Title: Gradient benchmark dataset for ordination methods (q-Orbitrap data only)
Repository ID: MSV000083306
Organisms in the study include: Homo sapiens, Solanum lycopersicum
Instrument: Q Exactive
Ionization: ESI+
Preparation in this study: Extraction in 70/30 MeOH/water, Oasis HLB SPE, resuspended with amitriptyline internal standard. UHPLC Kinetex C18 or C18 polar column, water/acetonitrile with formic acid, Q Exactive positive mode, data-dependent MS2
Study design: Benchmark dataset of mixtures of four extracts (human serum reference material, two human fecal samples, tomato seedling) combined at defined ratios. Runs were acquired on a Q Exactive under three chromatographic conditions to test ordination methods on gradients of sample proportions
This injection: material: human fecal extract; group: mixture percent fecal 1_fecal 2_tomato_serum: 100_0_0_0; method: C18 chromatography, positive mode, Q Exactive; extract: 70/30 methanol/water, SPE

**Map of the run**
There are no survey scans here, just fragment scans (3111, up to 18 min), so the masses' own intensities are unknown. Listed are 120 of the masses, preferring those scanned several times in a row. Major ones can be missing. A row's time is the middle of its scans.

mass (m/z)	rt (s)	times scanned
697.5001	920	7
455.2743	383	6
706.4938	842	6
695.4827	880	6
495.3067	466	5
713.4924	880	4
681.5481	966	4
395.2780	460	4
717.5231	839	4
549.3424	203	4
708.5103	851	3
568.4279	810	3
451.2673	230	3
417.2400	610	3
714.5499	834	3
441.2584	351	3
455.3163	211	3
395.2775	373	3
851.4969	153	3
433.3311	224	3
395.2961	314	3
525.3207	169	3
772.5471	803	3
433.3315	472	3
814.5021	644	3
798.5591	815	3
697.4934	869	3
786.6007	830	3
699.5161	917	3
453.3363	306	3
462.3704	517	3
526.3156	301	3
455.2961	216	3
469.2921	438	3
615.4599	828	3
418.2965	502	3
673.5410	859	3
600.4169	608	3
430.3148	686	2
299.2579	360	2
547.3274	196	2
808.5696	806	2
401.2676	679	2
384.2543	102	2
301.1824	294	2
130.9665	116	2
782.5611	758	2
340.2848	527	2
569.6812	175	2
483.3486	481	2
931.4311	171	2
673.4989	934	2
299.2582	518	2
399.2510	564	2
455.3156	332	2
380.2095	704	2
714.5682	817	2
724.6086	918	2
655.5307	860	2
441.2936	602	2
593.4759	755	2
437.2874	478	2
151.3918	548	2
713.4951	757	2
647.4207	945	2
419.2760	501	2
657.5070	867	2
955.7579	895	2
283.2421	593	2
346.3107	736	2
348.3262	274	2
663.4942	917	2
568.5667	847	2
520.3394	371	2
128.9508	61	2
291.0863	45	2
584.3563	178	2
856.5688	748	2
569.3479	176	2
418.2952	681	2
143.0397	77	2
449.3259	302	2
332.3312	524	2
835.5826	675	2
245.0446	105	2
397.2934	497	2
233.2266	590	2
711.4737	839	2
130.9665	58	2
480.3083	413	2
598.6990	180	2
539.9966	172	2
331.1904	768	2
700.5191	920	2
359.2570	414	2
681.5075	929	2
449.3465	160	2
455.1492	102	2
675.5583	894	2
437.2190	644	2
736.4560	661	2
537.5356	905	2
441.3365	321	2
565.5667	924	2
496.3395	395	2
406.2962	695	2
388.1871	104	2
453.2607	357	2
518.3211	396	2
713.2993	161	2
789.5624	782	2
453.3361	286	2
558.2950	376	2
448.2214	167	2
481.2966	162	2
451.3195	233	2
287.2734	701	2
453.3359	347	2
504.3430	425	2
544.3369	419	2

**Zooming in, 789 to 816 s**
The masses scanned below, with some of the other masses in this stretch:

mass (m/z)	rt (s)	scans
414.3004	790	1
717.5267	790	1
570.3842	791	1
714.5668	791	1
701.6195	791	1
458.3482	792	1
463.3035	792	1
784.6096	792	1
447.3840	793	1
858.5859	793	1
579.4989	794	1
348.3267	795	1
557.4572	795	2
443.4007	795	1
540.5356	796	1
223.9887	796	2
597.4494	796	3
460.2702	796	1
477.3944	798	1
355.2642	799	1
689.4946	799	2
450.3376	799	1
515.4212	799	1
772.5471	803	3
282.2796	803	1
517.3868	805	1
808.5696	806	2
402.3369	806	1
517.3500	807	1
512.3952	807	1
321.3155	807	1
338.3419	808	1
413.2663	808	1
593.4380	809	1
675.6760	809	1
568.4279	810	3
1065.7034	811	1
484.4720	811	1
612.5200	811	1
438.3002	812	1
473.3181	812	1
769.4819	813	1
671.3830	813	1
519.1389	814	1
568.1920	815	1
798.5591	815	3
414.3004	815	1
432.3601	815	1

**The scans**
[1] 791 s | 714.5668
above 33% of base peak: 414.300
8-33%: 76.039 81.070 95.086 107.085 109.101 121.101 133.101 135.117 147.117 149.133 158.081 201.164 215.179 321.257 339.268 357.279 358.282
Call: C44H76NO6+; most likely C44H75NO6 as [M+H]+. No structure assigned. Likely class: Steroids and steroid derivatives.
Candidates for C44H75NO6 [M+H]+, with the chance of each:
- 0.12 CCCCCCCCC=CCCCCCCCC(=O)OC1CCC2(C)C(CCC3C2CC(O)C2(C)C(C(C)CCC(=O)NCC(=O)O)CCC32)C1 (in silico)
- 0.04 CCCCCCCCC=CCCCCCCCC(=O)OC1CC2CC(O)CCC2(C)C2CCC3(C)C(C(C)CCC(=O)NCC(=O)O)CCC3C12 (in silico)
- 0.84 other
Peak formulas, by exact mass:
- 414.300 C26H40NO3+
- 357.279 C24H37O2+
- 339.268 C24H35O+
- 321.257 C24H33+
- 215.179 C16H23+
- 201.164 C15H21+
- 158.081 C7H12NO3+
- 149.133 C11H17+
- 147.117 C11H15+
- 109.101 C8H13+
- 107.085 C8H11+
- 95.086 C7H11+
- 81.070 C6H9+
- 76.039 C2H6NO2+

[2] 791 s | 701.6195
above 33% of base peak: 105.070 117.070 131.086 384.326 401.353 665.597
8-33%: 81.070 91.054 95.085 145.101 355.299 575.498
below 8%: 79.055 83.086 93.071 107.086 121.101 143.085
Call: Ion formula probably C44H81N2O4+.
Candidates for C44H80N2O4 [M+H]+, with the chance of each:
- 0.32 CCCCCCC(O)CCCCCCCCCCC(=O)NCc1cccc(CNC(=O)CCCCCCCCCCC(O)CCCCCC)c1
- 0.68 other
Peak formulas, by exact mass:
- 665.597 C44H77N2O2+ (loss of 2 H2O)
- 401.353 C26H45N2O+
- 384.326 C26H42NO+
- 355.299 C25H39O+
- 145.101 C11H13+
- 143.085 C11H11+
- 131.086 C10H11+
- 117.070 C9H9+
- 107.086 C8H11+
- 105.070 C8H9+
- 95.085 C7H11+
- 93.071 C7H9+
- 91.054 C7H7+
- 83.086 C6H11+
- 81.070 C6H9+
- 79.055 C6H7+

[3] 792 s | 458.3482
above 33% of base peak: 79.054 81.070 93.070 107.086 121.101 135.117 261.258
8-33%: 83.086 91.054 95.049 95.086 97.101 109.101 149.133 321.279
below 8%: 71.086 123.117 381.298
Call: C25H48NO6+; most likely C25H44O6 as [M+NH4]+. No structure assigned.
Peak formulas, by exact mass:
- 381.298 C23H41O4+ (loss of C2H7NO2)
- 321.279 C21H37O2+
- 261.258 C19H33+
- 149.133 C11H17+
- 109.101 C8H13+
- 107.086 C8H11+
- 97.101 C7H13+
- 95.086 C7H11+
- 95.049 C6H7O+
- 93.070 C7H9+
- 91.054 C7H7+
- 83.086 C6H11+
- 81.070 C6H9+
- 79.054 C6H7+
- 71.086 C5H11+

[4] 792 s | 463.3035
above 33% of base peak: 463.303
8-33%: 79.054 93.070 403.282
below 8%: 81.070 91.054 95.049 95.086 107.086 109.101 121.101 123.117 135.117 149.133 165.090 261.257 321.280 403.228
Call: C25H44NaO6+; most likely C25H44O6 as [M+Na]+. No structure assigned.
Peak formulas, by exact mass:
- 463.303 precursor
- 403.282 C23H40NaO4+ (loss of C2H4O2)
- 261.257 C19H33+
- 149.133 C11H17+
- 109.101 C8H13+
- 107.086 C8H11+
- 95.086 C7H11+
- 95.049 C6H7O+
- 93.070 C7H9+
- 91.054 C7H7+
- 81.070 C6H9+
- 79.054 C6H7+

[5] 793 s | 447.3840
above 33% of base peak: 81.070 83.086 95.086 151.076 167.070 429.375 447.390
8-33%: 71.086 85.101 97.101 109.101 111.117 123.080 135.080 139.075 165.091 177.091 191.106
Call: Fragments with one fitting formula: 151.076 C9H11O2+, 135.080 C9H11O+, 123.080 C8H11O+, 111.117 C8H15+, 109.101 C8H13+, 97.101 C7H13+, 95.086 C7H11+, 85.101 C6H13+, 83.086 C6H11+, 81.070 C6H9+, 71.086 C5H11+.

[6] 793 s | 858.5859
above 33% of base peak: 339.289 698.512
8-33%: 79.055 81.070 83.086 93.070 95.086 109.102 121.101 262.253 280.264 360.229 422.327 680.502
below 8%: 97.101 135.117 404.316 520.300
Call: Fragments with one fitting formula: 109.102 C8H13+, 97.101 C7H13+, 95.086 C7H11+, 93.070 C7H9+, 83.086 C6H11+, 81.070 C6H9+, 79.055 C6H7+.

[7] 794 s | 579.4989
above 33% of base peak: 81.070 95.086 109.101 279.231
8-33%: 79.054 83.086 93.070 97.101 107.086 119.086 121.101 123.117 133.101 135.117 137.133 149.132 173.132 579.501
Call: Ion formula probably C36H67O5+.
Peak formulas, by exact mass:
- 579.501 precursor
- 279.231 C18H31O2+
- 173.132 C13H17+
- 149.132 C11H17+
- 137.133 C10H17+
- 119.086 C9H11+
- 109.101 C8H13+
- 107.086 C8H11+
- 97.101 C7H13+
- 95.086 C7H11+
- 93.070 C7H9+
- 83.086 C6H11+
- 81.070 C6H9+
- 79.054 C6H7+

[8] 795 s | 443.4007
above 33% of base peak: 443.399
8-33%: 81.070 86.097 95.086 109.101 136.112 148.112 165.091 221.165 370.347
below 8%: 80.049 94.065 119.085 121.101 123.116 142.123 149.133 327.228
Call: Fragments with one fitting formula: 149.133 C11H17+, 148.112 C10H14N+, 142.123 C8H16NO+, 136.112 C9H14N+, 119.085 C9H11+, 109.101 C8H13+, 95.086 C7H11+, 94.065 C6H8N+, 86.097 C5H12N+, 81.070 C6H9+, 80.049 C5H6N+. Possible markers: 86.097 (leucine or isoleucine immonium). Ranked ion formulas (unconfirmed): C29H51N2O+ 0.21.

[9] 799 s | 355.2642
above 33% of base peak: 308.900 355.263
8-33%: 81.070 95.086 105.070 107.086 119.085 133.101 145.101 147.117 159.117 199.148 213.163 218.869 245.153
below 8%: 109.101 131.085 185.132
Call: Ion formula C24H35O2+; adduct and structure open.
Peak formulas, by exact mass:
- 355.263 precursor
- 245.153 C16H21O2+
- 213.163 C16H21+
- 199.148 C15H19+
- 185.132 C14H17+
- 159.117 C12H15+
- 147.117 C11H15+
- 145.101 C11H13+
- 131.085 C10H11+
- 119.085 C9H11+
- 109.101 C8H13+
- 107.086 C8H11+
- 105.070 C8H9+
- 95.086 C7H11+
- 81.070 C6H9+

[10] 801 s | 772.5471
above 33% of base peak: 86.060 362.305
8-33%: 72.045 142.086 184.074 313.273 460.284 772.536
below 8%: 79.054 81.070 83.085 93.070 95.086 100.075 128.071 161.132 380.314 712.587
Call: Fragments with one fitting formula: 142.086 C7H12NO2+, 95.086 C7H11+, 86.060 C4H8NO+, 81.070 C6H9+, 72.045 C3H6NO+.

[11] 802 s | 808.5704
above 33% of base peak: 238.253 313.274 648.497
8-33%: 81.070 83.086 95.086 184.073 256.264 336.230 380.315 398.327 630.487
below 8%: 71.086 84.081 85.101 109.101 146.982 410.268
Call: Fragments with one fitting formula: 95.086 C7H11+, 85.101 C6H13+, 84.081 C5H10N+, 83.086 C6H11+, 81.070 C6H9+, 71.086 C5H11+.

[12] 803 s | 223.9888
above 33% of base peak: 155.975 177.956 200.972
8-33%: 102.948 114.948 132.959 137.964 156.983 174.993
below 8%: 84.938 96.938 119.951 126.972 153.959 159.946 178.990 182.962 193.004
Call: Reads as inorganic or metal-containing ion.

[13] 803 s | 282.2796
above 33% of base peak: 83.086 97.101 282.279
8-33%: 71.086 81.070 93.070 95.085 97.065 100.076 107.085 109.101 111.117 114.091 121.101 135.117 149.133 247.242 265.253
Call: A weak lead: FA 18:1 amide, C18H35NO, [M+H]+.
Peak formulas, by exact mass:
- 282.279 precursor
- 265.253 C18H33O+ (loss of NH3)
- 247.242 C18H31+ (loss of H2O + NH3)
- 149.133 C11H17+
- 114.091 C6H12NO+
- 111.117 C8H15+
- 109.101 C8H13+
- 107.085 C8H11+
- 100.076 C5H10NO+
- 97.101 C7H13+
- 97.065 C6H9O+
- 95.085 C7H11+
- 93.070 C7H9+
- 83.086 C6H11+
- 81.070 C6H9+
- 71.086 C5H11+

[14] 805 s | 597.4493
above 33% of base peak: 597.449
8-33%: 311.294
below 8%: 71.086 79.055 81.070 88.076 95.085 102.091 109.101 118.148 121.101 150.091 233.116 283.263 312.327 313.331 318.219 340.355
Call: Fragments with one fitting formula: 150.091 C9H12NO+, 109.101 C8H13+, 102.091 C5H12NO+, 95.085 C7H11+, 88.076 C4H10NO+, 81.070 C6H9+, 79.055 C6H7+, 71.086 C5H11+.

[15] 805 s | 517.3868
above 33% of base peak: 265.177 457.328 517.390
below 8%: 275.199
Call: Ranked ion formulas (unconfirmed): C30H54NaO5+ 0.10.

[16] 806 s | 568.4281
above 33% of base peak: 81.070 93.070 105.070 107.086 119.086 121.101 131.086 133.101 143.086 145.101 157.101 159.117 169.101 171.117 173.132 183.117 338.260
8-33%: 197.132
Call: Fragments with one fitting formula: 173.132 C13H17+, 171.117 C13H15+, 169.101 C13H13+, 159.117 C12H15+, 157.101 C12H13+, 145.101 C11H13+, 143.086 C11H11+, 131.086 C10H11+, 119.086 C9H11+, 107.086 C8H11+, 105.070 C8H9+, 93.070 C7H9+, 81.070 C6H9+. Ranked ion formulas (unconfirmed): C36H59NO2P+ 0.18.

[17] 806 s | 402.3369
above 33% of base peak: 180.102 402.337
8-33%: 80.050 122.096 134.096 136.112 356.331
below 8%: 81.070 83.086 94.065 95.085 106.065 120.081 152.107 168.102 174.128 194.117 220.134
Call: C26H44NO2+; most likely C26H43NO2 as [M+H]+. No structure assigned.
Peak formulas, by exact mass:
- 402.337 precursor
- 356.331 C25H42N+ (loss of CH2O2)
- 180.102 C10H14NO2+
- 168.102 C9H14NO2+
- 152.107 C9H14NO+
- 136.112 C9H14N+
- 134.096 C9H12N+
- 122.096 C8H12N+
- 120.081 C8H10N+
- 95.085 C7H11+
- 94.065 C6H8N+
- 83.086 C6H11+
- 81.070 C6H9+
- 80.050 C5H6N+

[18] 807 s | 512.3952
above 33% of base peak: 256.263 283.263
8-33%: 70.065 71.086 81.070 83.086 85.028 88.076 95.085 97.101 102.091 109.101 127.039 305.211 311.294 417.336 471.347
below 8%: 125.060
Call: Ion formula probably C29H54NO6+.
Peak formulas, by exact mass:
- 417.336 C27H45O3+
- 311.294 C20H39O2+
- 283.263 C18H35O2+
- 256.263 C16H34NO+
- 127.039 C6H7O3+
- 125.060 C7H9O2+
- 109.101 C8H13+
- 97.101 C7H13+
- 95.085 C7H11+
- 85.028 C4H5O2+
- 83.086 C6H11+
- 81.070 C6H9+
- 71.086 C5H11+

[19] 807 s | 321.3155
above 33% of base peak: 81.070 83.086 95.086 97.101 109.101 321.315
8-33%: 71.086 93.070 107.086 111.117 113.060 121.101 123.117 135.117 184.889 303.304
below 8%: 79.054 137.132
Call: Ion formula C22H41O+; adduct and structure open. Likely class: Fatty Acyls.
Peak formulas, by exact mass:
- 321.315 precursor
- 303.304 C22H39+ (loss of H2O)
- 137.132 C10H17+
- 111.117 C8H15+
- 109.101 C8H13+
- 107.086 C8H11+
- 97.101 C7H13+
- 95.086 C7H11+
- 93.070 C7H9+
- 83.086 C6H11+
- 81.070 C6H9+
- 79.054 C6H7+
- 71.086 C5H11+

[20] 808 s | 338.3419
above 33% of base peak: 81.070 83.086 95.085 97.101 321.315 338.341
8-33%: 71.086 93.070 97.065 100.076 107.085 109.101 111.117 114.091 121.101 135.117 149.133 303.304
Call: Ion formula C22H44NO+; adduct and structure open. Likely class: Fatty Acyls.
Peak formulas, by exact mass:
- 338.341 precursor
- 321.315 C22H41O+ (loss of NH3)
- 303.304 C22H39+ (loss of H2O + NH3)
- 149.133 C11H17+
- 114.091 C6H12NO+
- 111.117 C8H15+
- 109.101 C8H13+
- 107.085 C8H11+
- 100.076 C5H10NO+
- 97.101 C7H13+
- 97.065 C6H9O+
- 95.085 C7H11+
- 93.070 C7H9+
- 83.086 C6H11+
- 81.070 C6H9+
- 71.086 C5H11+

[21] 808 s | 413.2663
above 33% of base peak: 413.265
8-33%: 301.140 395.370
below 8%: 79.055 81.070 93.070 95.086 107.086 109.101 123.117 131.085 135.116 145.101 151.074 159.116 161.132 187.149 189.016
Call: Ion formula probably C24H38NaO4+.
Peak formulas, by exact mass:
- 413.265 precursor
- 301.140 C16H22NaO4+
- 189.016 C8H6NaO4+
- 161.132 C12H17+
- 159.116 C12H15+
- 151.074 C9H11O2+
- 145.101 C11H13+
- 131.085 C10H11+
- 109.101 C8H13+
- 107.086 C8H11+
- 95.086 C7H11+
- 93.070 C7H9+
- 81.070 C6H9+
- 79.055 C6H7+

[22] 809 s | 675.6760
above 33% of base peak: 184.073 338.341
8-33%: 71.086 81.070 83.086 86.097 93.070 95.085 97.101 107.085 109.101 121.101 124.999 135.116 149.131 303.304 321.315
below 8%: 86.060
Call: Possibly a dimer of the ion at 338.341. Fragments with one fitting formula: 109.101 C8H13+, 107.085 C8H11+, 97.101 C7H13+, 95.085 C7H11+, 93.070 C7H9+, 86.097 C5H12N+, 86.060 C4H8NO+, 83.086 C6H11+, 81.070 C6H9+, 71.086 C5H11+.

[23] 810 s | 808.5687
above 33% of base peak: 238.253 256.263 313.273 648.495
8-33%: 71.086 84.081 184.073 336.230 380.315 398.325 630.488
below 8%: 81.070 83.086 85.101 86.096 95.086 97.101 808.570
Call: Fragments with one fitting formula: 95.086 C7H11+, 86.096 C5H12N+, 85.101 C6H13+, 84.081 C5H10N+, 83.086 C6H11+, 81.070 C6H9+, 71.086 C5H11+.

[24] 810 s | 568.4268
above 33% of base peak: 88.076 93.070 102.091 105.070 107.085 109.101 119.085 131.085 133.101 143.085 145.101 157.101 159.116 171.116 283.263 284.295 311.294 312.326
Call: Fragments with one fitting formula: 171.116 C13H15+, 159.116 C12H15+, 157.101 C12H13+, 145.101 C11H13+, 143.085 C11H11+, 131.085 C10H11+, 119.085 C9H11+, 109.101 C8H13+, 107.085 C8H11+, 105.070 C8H9+, 102.091 C5H12NO+, 93.070 C7H9+, 88.076 C4H10NO+.

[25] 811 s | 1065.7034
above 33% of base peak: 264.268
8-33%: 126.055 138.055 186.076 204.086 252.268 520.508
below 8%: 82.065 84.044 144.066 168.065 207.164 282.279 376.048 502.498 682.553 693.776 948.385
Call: [M+H]+ of C54H100N2O18; a weak lead is CCCCCCCCCCCCCC=CC(O)C(COC1OC(CO)C(OC2OC(CO)C(O)C(OC3OC(CO)C(O)C(O)C3NC(C)=O)C2O)C(O)C1O)NC(=O)CCCCCCCCCCCCCCC or something close to it. Likely class: Sphingolipids.
Candidates for C54H100N2O18 [M+H]+, with the chance of each:
- 0.18 CCCCCCCCCCCCCC=CC(O)C(COC1OC(CO)C(OC2OC(CO)C(O)C(OC3OC(CO)C(O)C(O)C3NC(C)=O)C2O)C(O)C1O)NC(=O)CCCCCCCCCCCCCCC
- 0.17 GA2 d18:1/16:0, CCCCCCCCCCCCCC=CC(O)C(COC1OC(CO)C(OC2OC(CO)C(OC3OC(CO)C(O)C(O)C3NC(C)=O)C(O)C2O)C(O)C1O)NC(=O)CCCCCCCCCCCCCCC
- 0.65 other
Peak formulas, by exact mass:
- 502.498 C34H64NO+
- 282.279 C18H36NO+
- 264.268 C18H34N+
- 252.268 C17H34N+
- 204.086 C8H14NO5+
- 186.076 C8H12NO4+
- 168.065 C8H10NO3+
- 144.066 C6H10NO3+
- 138.055 C7H8NO2+
- 126.055 C6H8NO2+
- 82.065 C5H8N+

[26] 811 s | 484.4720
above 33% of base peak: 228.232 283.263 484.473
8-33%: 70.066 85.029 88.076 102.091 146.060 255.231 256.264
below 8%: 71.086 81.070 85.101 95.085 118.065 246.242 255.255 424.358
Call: Ion formula probably C30H62NO3+.
Peak formulas, by exact mass:
- 484.473 precursor
- 283.263 C18H35O2+
- 256.264 C16H34NO+
- 255.231 C16H31O2+
- 246.242 C14H32NO2+
- 228.232 C14H30NO+
- 102.091 C5H12NO+
- 95.085 C7H11+
- 88.076 C4H10NO+
- 85.101 C6H13+
- 85.029 C4H5O2+
- 81.070 C6H9+
- 71.086 C5H11+
- 70.066 C4H8N+

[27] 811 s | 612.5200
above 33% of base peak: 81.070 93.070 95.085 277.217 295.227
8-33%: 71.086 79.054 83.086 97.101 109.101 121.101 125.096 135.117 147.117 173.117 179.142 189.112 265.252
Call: C36H70NO6+; most likely C36H66O6 as [M+NH4]+. No structure assigned.
Peak formulas, by exact mass:
- 295.227 C18H31O3+
- 277.217 C18H29O2+
- 265.252 C18H33O+
- 189.112 C9H17O4+
- 179.142 C12H19O+
- 173.117 C9H17O3+
- 147.117 C11H15+
- 125.096 C8H13O+
- 109.101 C8H13+
- 97.101 C7H13+
- 95.085 C7H11+
- 93.070 C7H9+
- 83.086 C6H11+
- 81.070 C6H9+
- 79.054 C6H7+
- 71.086 C5H11+

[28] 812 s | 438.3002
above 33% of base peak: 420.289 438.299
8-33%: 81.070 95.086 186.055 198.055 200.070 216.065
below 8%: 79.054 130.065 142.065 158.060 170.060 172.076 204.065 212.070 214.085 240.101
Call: Ion formula C28H40NO3+; adduct and structure open.
Peak formulas, by exact mass:
- 438.299 precursor
- 420.289 C28H38NO2+ (loss of H2O)
- 240.101 C15H14NO2+
- 216.065 C12H10NO3+
- 212.070 C13H10NO2+
- 204.065 C11H10NO3+
- 200.070 C12H10NO2+
- 198.055 C12H8NO2+
- 186.055 C11H8NO2+
- 172.076 C11H10NO+
- 170.060 C11H8NO+
- 158.060 C10H8NO+
- 142.065 C10H8N+
- 130.065 C9H8N+
- 95.086 C7H11+
- 81.070 C6H9+
- 79.054 C6H7+

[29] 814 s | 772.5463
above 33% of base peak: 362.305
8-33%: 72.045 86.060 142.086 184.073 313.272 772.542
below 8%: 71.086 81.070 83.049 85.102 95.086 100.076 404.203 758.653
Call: Fragments with one fitting formula: 142.086 C7H12NO2+, 100.076 C5H10NO+, 95.086 C7H11+, 86.060 C4H8NO+, 81.070 C6H9+, 72.045 C3H6NO+.

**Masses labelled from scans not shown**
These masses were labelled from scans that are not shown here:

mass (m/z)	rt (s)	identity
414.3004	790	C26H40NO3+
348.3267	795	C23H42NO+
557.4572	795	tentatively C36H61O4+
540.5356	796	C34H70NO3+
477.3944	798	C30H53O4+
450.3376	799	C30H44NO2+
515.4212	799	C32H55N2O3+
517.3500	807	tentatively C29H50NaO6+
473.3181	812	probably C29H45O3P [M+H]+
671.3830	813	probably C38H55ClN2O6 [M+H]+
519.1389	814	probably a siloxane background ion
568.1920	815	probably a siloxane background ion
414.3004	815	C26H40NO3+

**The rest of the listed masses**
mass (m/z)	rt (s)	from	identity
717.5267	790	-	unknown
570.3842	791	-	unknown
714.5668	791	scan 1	probably C44H75NO6 [M+H]+
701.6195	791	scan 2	tentatively C44H81N2O4+
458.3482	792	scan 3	probably C25H44O6 [M+NH4]+
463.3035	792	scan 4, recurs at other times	probably C25H44O6 [M+Na]+ (perhaps background, or a peak's tail)
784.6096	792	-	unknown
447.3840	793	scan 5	unknown
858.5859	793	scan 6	unknown
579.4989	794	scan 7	tentatively C36H67O5+
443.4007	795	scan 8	unknown
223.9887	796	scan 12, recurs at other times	probably an inorganic or metal-containing ion (perhaps background, or a peak's tail)
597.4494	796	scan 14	unknown
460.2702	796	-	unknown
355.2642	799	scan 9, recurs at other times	C24H35O2+ (perhaps background, or a peak's tail)
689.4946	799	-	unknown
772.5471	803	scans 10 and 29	unknown
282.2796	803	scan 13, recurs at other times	tentatively FA 18:1 amide, C18H35NO [M+H]+, usually a lab contaminant (perhaps background, or a peak's tail)
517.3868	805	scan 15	unknown
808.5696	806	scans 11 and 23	unknown
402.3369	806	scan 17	probably C26H43NO2 [M+H]+
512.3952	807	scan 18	tentatively C29H54NO6+
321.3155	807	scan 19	C22H41O+
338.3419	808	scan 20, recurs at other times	C22H44NO+ (perhaps background, or a peak's tail)
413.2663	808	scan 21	tentatively C24H38NaO4+
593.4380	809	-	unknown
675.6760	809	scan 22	unknown
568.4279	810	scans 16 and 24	unknown
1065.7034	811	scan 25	tentatively CCCCCCCCCCCCCC=CC(O)C(COC1OC(CO)C(OC2OC(CO)C(O)C(OC3OC(CO)C(O)C(O)C3NC(C)=O)C2O)C(O)C1O)NC(=O)CCCCCCCCCCCCCCC or an isomer, C54H100N2O18 [M+H]+
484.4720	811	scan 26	tentatively C30H62NO3+
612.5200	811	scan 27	probably C36H66O6 [M+NH4]+
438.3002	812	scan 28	C28H40NO3+
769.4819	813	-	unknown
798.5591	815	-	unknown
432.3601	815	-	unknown